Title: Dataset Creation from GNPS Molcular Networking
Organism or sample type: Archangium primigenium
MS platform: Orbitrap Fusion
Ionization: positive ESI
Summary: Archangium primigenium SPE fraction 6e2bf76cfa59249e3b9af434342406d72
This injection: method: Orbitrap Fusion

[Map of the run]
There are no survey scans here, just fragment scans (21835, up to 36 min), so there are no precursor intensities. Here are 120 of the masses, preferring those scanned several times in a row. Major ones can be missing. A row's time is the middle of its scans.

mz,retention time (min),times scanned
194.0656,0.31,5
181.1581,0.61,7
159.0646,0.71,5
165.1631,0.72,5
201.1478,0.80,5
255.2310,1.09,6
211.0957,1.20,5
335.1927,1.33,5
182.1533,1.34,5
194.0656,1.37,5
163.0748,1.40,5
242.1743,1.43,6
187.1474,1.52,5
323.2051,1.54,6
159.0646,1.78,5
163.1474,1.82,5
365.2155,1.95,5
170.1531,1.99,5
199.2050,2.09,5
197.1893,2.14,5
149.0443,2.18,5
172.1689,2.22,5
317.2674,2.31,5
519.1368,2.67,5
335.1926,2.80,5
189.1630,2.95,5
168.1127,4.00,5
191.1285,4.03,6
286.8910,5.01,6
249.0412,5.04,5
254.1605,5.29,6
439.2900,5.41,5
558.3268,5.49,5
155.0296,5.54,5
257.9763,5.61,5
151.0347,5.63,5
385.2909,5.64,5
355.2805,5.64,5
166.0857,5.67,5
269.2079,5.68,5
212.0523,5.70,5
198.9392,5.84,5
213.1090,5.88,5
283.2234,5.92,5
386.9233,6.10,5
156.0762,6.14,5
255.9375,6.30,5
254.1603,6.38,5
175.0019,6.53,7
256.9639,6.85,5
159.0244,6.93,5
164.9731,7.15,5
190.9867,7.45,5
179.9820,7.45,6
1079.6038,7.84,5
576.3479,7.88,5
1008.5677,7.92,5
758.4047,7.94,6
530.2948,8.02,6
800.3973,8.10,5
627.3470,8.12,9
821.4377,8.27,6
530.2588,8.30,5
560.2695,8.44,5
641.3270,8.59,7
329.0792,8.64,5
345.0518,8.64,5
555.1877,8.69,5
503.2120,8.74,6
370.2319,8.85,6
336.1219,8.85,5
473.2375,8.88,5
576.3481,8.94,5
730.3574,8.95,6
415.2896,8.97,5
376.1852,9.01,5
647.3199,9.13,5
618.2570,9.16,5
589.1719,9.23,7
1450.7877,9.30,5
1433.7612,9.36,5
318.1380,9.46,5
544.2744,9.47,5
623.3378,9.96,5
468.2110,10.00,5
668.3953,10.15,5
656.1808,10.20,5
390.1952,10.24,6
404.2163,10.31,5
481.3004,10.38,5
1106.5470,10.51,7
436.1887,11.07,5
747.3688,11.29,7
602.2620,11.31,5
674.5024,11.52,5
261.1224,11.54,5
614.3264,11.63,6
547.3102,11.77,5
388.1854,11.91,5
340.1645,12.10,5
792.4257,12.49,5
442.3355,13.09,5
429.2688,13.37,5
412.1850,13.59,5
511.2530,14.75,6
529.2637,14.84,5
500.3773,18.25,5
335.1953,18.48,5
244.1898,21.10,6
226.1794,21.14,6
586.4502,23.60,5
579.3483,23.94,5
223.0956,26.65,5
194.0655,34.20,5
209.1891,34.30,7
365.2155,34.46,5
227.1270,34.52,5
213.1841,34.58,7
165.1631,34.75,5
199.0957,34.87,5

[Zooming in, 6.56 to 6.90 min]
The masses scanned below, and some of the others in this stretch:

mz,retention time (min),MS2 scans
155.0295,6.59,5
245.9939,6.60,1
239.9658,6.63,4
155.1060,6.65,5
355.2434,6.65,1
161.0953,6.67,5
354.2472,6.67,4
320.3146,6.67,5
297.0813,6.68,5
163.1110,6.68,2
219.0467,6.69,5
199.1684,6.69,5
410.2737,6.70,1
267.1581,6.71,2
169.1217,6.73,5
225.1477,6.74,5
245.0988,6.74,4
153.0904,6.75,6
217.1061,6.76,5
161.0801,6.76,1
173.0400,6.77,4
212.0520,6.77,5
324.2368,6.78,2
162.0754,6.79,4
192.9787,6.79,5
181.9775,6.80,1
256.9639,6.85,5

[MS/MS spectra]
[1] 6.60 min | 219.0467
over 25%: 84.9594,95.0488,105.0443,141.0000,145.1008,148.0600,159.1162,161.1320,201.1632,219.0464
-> Losses from the precursor: C6H6 to 141.0000. By mass alone: 95.0488 C6H7O+.

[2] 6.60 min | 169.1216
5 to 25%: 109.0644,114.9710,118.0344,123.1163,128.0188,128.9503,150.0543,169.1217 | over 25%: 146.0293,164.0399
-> Likely formula C10H16O2 ([M+H]+, ion C10H17O2+). Much of the strong signal is not assigned to this ion.

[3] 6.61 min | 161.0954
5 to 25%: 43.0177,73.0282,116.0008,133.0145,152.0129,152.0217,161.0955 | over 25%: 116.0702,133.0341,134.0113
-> Composition C11H13O+; not identified further. This ion alone may not settle the call. Much of the strong signal is not assigned to this ion.

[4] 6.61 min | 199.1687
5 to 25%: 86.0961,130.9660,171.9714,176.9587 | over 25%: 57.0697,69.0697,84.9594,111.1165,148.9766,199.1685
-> By mass alone: 111.1165 C8H15+, 69.0697 C5H9+, 57.0697 C4H9+.

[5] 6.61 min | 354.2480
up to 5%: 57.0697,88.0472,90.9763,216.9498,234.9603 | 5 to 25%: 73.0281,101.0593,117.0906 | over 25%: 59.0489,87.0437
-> Likely formula C16H32O7 ([M+NH4]+, ion C16H36NO7+). (p = 0.70).
Assigned peaks: 57.0697 C4H9+; 59.0489 C3H7O+; 73.0281 C3H5O2+; 87.0437 C4H7O2+; 101.0593 C5H9O2+; 117.0906 C6H13O2+

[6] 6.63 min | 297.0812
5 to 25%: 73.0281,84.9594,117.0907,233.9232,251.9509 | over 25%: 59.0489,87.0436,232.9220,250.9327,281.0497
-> By mass alone: 87.0436 C4H7O2+, 73.0281 C3H5O2+, 59.0489 C3H7O+.

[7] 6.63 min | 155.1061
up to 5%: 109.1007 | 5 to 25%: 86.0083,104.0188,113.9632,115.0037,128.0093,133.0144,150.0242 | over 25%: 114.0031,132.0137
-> Best ion formula, uncertain: C9H15O2+. Much of the strong signal is not assigned to this ion.

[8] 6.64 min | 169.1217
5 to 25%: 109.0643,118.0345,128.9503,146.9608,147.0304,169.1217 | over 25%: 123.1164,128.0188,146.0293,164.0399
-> Likely formula C10H16O2 ([M+H]+, ion C10H17O2+). Much of the strong signal is not assigned to this ion.

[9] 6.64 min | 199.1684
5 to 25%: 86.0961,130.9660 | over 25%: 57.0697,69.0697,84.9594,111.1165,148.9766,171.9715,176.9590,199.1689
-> By mass alone: 111.1165 C8H15+, 69.0697 C5H9+, 57.0697 C4H9+.

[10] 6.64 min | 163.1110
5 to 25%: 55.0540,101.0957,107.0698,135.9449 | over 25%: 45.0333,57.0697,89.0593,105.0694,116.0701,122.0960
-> Composition C11H15O+; not identified further. (p = 0.99).
Assigned peaks: 45.0333 C2H5O+; 55.0540 C4H7+; 57.0697 C4H9+; 105.0694 C8H9+

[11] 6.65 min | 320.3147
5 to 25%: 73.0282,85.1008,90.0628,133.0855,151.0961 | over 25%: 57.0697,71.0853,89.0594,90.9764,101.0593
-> Best ion formula, uncertain: C18H42NO3+. (p = 0.70).
Possible structures for C18H38O3 [M+NH4]+ (probability): 2-(2-tetradecoxyethoxy)ethanol, CCCCCCCCCCCCCCOCCOCCO (0.23); something else (0.77)
Assigned peaks: 57.0697 C4H9+; 71.0853 C5H11+; 73.0282 C3H5O2+; 85.1008 C6H13+; 101.0593 C5H9O2+

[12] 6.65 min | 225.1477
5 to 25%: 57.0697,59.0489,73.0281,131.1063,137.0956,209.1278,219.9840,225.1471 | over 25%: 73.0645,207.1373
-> Composition C13H21O3+; not identified further. (p = 1.00).
Assigned peaks: 57.0697 C4H9+; 59.0489 C3H7O+; 73.0281 C3H5O2+; 73.0645 C4H9O+; 131.1063 C7H15O2+; 137.0956 C9H13O+; 207.1373 C13H19O2+; 225.1471 precursor

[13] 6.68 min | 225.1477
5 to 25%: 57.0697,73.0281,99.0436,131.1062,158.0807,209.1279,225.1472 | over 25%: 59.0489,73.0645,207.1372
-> Composition C13H21O3+; not identified further. (p = 1.00).
Assigned peaks: 57.0697 C4H9+; 59.0489 C3H7O+; 73.0281 C3H5O2+; 73.0645 C4H9O+; 99.0436 C5H7O2+; 131.1062 C7H15O2+; 207.1372 C13H19O2+; 225.1472 precursor

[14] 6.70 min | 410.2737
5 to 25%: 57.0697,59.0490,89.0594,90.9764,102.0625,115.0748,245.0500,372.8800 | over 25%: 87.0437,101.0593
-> By mass alone: 115.0748 C6H11O2+, 101.0593 C5H9O2+, 89.0594 C4H9O2+, 87.0437 C4H7O2+, 59.0490 C3H7O+, 57.0697 C4H9+. Formula candidates: C19H40NO8+ 0.39.

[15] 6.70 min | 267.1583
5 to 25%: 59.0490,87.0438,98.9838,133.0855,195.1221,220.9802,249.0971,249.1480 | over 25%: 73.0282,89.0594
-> Likely formula C15H22O4 ([M+H]+, ion C15H23O4+). (p = 0.93).
Assigned peaks: 59.0490 C3H7O+; 73.0282 C3H5O2+; 87.0438 C4H7O2+; 249.1480 C15H21O3+

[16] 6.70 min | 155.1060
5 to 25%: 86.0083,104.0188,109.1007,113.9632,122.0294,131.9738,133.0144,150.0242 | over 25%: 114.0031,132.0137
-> Best ion formula, uncertain: C9H15O2+. Much of the strong signal is not assigned to this ion.

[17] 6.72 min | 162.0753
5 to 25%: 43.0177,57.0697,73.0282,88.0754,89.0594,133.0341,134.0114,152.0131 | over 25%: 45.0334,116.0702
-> Likely formula C6H11NO4 ([M+H]+, ion C6H12NO4+). (p = 0.96). Likely class: Carboxylic acids and derivatives.
Assigned peaks: 43.0177 C2H3O+; 45.0334 C2H5O+; 57.0697 C4H9+; 73.0282 C3H5O2+; 88.0754 C4H10NO+; 89.0594 C4H9O2+; 116.0702 C5H10NO2+

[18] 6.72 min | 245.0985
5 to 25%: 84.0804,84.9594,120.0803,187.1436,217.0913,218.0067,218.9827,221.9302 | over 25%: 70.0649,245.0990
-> By mass alone: 120.0803 C8H10N+.

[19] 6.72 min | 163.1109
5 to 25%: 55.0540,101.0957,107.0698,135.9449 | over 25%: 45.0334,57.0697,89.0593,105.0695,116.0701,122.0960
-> Composition C11H15O+; not identified further. (p = 0.99).
Assigned peaks: 45.0334 C2H5O+; 55.0540 C4H7+; 57.0697 C4H9+; 105.0695 C8H9+

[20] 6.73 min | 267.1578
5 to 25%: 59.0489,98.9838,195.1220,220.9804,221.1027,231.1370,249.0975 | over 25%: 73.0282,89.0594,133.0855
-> Likely formula C15H22O4 ([M+H]+, ion C15H23O4+). (p = 0.93).
Assigned peaks: 59.0489 C3H7O+; 73.0282 C3H5O2+; 231.1370 C15H19O2+

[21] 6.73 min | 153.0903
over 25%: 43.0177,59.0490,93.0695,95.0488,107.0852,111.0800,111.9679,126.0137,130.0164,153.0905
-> Likely formula C9H12O2 ([M+H]+, ion C9H13O2+). (p = 0.92).
Assigned peaks: 43.0177 C2H3O+; 59.0490 C3H7O+; 93.0695 C7H9+; 95.0488 C6H7O+; 107.0852 C8H11+; 111.0800 C7H11O+; 153.0905 precursor

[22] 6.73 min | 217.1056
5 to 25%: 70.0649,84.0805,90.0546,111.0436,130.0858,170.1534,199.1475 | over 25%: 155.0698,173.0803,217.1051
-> By mass alone: 173.0803 C8H13O4+, 155.0698 C8H11O3+, 111.0436 C6H7O2+, 84.0805 C5H10N+, 70.0649 C4H8N+.

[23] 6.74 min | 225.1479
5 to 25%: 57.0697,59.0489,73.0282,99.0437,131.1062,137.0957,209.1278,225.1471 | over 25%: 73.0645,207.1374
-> Composition C13H21O3+; not identified further. (p = 1.00).
Assigned peaks: 57.0697 C4H9+; 59.0489 C3H7O+; 73.0282 C3H5O2+; 73.0645 C4H9O+; 99.0437 C5H7O2+; 131.1062 C7H15O2+; 137.0957 C9H13O+; 207.1374 C13H19O2+; 225.1471 precursor

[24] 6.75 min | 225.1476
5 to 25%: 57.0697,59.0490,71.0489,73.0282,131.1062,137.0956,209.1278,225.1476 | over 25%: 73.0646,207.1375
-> Composition C13H21O3+; not identified further. (p = 1.00).
Assigned peaks: 57.0697 C4H9+; 59.0490 C3H7O+; 71.0489 C4H7O+; 73.0282 C3H5O2+; 73.0646 C4H9O+; 131.1062 C7H15O2+; 137.0956 C9H13O+; 207.1375 C13H19O2+; 225.1476 precursor

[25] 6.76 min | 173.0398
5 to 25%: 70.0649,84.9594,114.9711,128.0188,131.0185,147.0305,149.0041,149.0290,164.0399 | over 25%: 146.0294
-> Losses from the precursor: HCN to 146.0294, CH3NO to 128.0188.

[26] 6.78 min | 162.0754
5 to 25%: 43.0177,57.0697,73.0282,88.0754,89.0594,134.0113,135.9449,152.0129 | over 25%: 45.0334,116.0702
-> Likely formula C6H11NO4 ([M+H]+, ion C6H12NO4+). (p = 0.97). Likely class: Carboxylic acids and derivatives.
Assigned peaks: 43.0177 C2H3O+; 45.0334 C2H5O+; 57.0697 C4H9+; 73.0282 C3H5O2+; 88.0754 C4H10NO+; 89.0594 C4H9O2+; 116.0702 C5H10NO2+

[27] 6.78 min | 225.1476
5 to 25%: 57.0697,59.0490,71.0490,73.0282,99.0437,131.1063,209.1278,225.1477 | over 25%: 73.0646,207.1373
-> Composition C13H21O3+; not identified further. (p = 1.00).
Assigned peaks: 57.0697 C4H9+; 59.0490 C3H7O+; 71.0490 C4H7O+; 73.0282 C3H5O2+; 73.0646 C4H9O+; 99.0437 C5H7O2+; 131.1063 C7H15O2+; 207.1373 C13H19O2+; 225.1477 precursor

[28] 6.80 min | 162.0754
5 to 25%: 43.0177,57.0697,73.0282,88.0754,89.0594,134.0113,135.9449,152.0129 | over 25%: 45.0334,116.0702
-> Likely formula C6H11NO4 ([M+H]+, ion C6H12NO4+). (p = 0.96). Likely class: Carboxylic acids and derivatives.
Assigned peaks: 43.0177 C2H3O+; 45.0334 C2H5O+; 57.0697 C4H9+; 73.0282 C3H5O2+; 88.0754 C4H10NO+; 89.0594 C4H9O2+; 116.0702 C5H10NO2+

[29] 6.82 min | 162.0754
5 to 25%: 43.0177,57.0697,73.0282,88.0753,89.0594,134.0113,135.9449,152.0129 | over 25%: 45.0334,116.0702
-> Likely formula C6H11NO4 ([M+H]+, ion C6H12NO4+). (p = 0.96). Likely class: Carboxylic acids and derivatives.
Assigned peaks: 43.0177 C2H3O+; 45.0334 C2H5O+; 57.0697 C4H9+; 73.0282 C3H5O2+; 88.0753 C4H10NO+; 89.0594 C4H9O2+; 116.0702 C5H10NO2+

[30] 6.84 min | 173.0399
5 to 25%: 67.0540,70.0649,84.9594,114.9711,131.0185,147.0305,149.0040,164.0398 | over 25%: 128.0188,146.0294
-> Losses from the precursor: HCN to 146.0294, CH3NO to 128.0188.

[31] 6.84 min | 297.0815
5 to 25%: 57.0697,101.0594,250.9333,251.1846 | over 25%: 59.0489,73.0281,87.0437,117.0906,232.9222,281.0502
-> By mass alone: 101.0594 C5H9O2+, 87.0437 C4H7O2+, 73.0281 C3H5O2+, 59.0489 C3H7O+, 57.0697 C4H9+.

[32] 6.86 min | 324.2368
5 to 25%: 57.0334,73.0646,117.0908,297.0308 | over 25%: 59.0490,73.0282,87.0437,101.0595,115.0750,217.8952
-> Likely formula C15H30O6 ([M+NH4]+, ion C15H34NO6+). (p = 0.93).
Assigned peaks: 57.0334 C3H5O+; 59.0490 C3H7O+; 73.0282 C3H5O2+; 73.0646 C4H9O+; 87.0437 C4H7O2+; 101.0595 C5H9O2+; 115.0750 C6H11O2+; 117.0908 C6H13O2+

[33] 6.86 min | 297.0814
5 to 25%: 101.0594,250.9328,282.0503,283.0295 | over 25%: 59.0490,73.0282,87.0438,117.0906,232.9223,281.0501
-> By mass alone: 101.0594 C5H9O2+, 87.0438 C4H7O2+, 73.0282 C3H5O2+, 59.0490 C3H7O+.

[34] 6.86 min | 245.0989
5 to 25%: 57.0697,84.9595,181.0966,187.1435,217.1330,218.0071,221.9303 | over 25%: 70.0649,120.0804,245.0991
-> By mass alone: 120.0804 C8H10N+, 70.0649 C4H8N+, 57.0697 C4H9+.

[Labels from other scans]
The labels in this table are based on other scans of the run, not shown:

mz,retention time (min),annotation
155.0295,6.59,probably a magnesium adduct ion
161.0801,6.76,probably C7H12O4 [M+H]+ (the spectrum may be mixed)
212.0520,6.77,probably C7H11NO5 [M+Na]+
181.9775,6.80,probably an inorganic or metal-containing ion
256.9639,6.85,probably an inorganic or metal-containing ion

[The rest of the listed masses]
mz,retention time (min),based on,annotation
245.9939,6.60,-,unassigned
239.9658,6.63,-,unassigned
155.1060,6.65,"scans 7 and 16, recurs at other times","tentatively C9H15O2+ (the spectrum may be mixed) (perhaps background, or a peak's tail)"
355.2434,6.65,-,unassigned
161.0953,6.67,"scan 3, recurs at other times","probably C11H13O+ (the spectrum may be mixed) (perhaps background, or a peak's tail)"
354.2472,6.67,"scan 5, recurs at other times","probably C16H32O7 [M+NH4]+ (perhaps background, or a peak's tail)"
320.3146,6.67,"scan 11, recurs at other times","tentatively C18H42NO3+ (perhaps background, or a peak's tail)"
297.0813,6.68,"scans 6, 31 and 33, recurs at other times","unassigned (perhaps background, or a peak's tail)"
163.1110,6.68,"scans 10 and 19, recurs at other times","C11H15O+ (perhaps background, or a peak's tail)"
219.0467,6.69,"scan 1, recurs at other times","unassigned (perhaps background, or a peak's tail)"
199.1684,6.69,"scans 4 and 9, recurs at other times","unassigned (perhaps background, or a peak's tail)"
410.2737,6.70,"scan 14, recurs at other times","unassigned (perhaps background, or a peak's tail)"
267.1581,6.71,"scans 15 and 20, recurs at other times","probably C15H22O4 [M+H]+ (perhaps background, or a peak's tail)"
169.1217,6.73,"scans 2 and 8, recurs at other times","probably C10H16O2 [M+H]+ (the spectrum may be mixed) (perhaps background, or a peak's tail)"
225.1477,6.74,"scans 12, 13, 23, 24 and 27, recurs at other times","C13H21O3+ (perhaps background, or a peak's tail)"
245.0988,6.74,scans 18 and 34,unassigned
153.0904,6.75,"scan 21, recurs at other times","probably C9H12O2 [M+H]+ (perhaps background, or a peak's tail)"
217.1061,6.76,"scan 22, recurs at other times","unassigned (perhaps background, or a peak's tail)"
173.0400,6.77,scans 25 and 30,unassigned
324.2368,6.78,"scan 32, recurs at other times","probably C15H30O6 [M+NH4]+ (perhaps background, or a peak's tail)"
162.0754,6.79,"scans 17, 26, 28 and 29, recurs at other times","probably C6H11NO4 [M+H]+ (perhaps background, or a peak's tail)"
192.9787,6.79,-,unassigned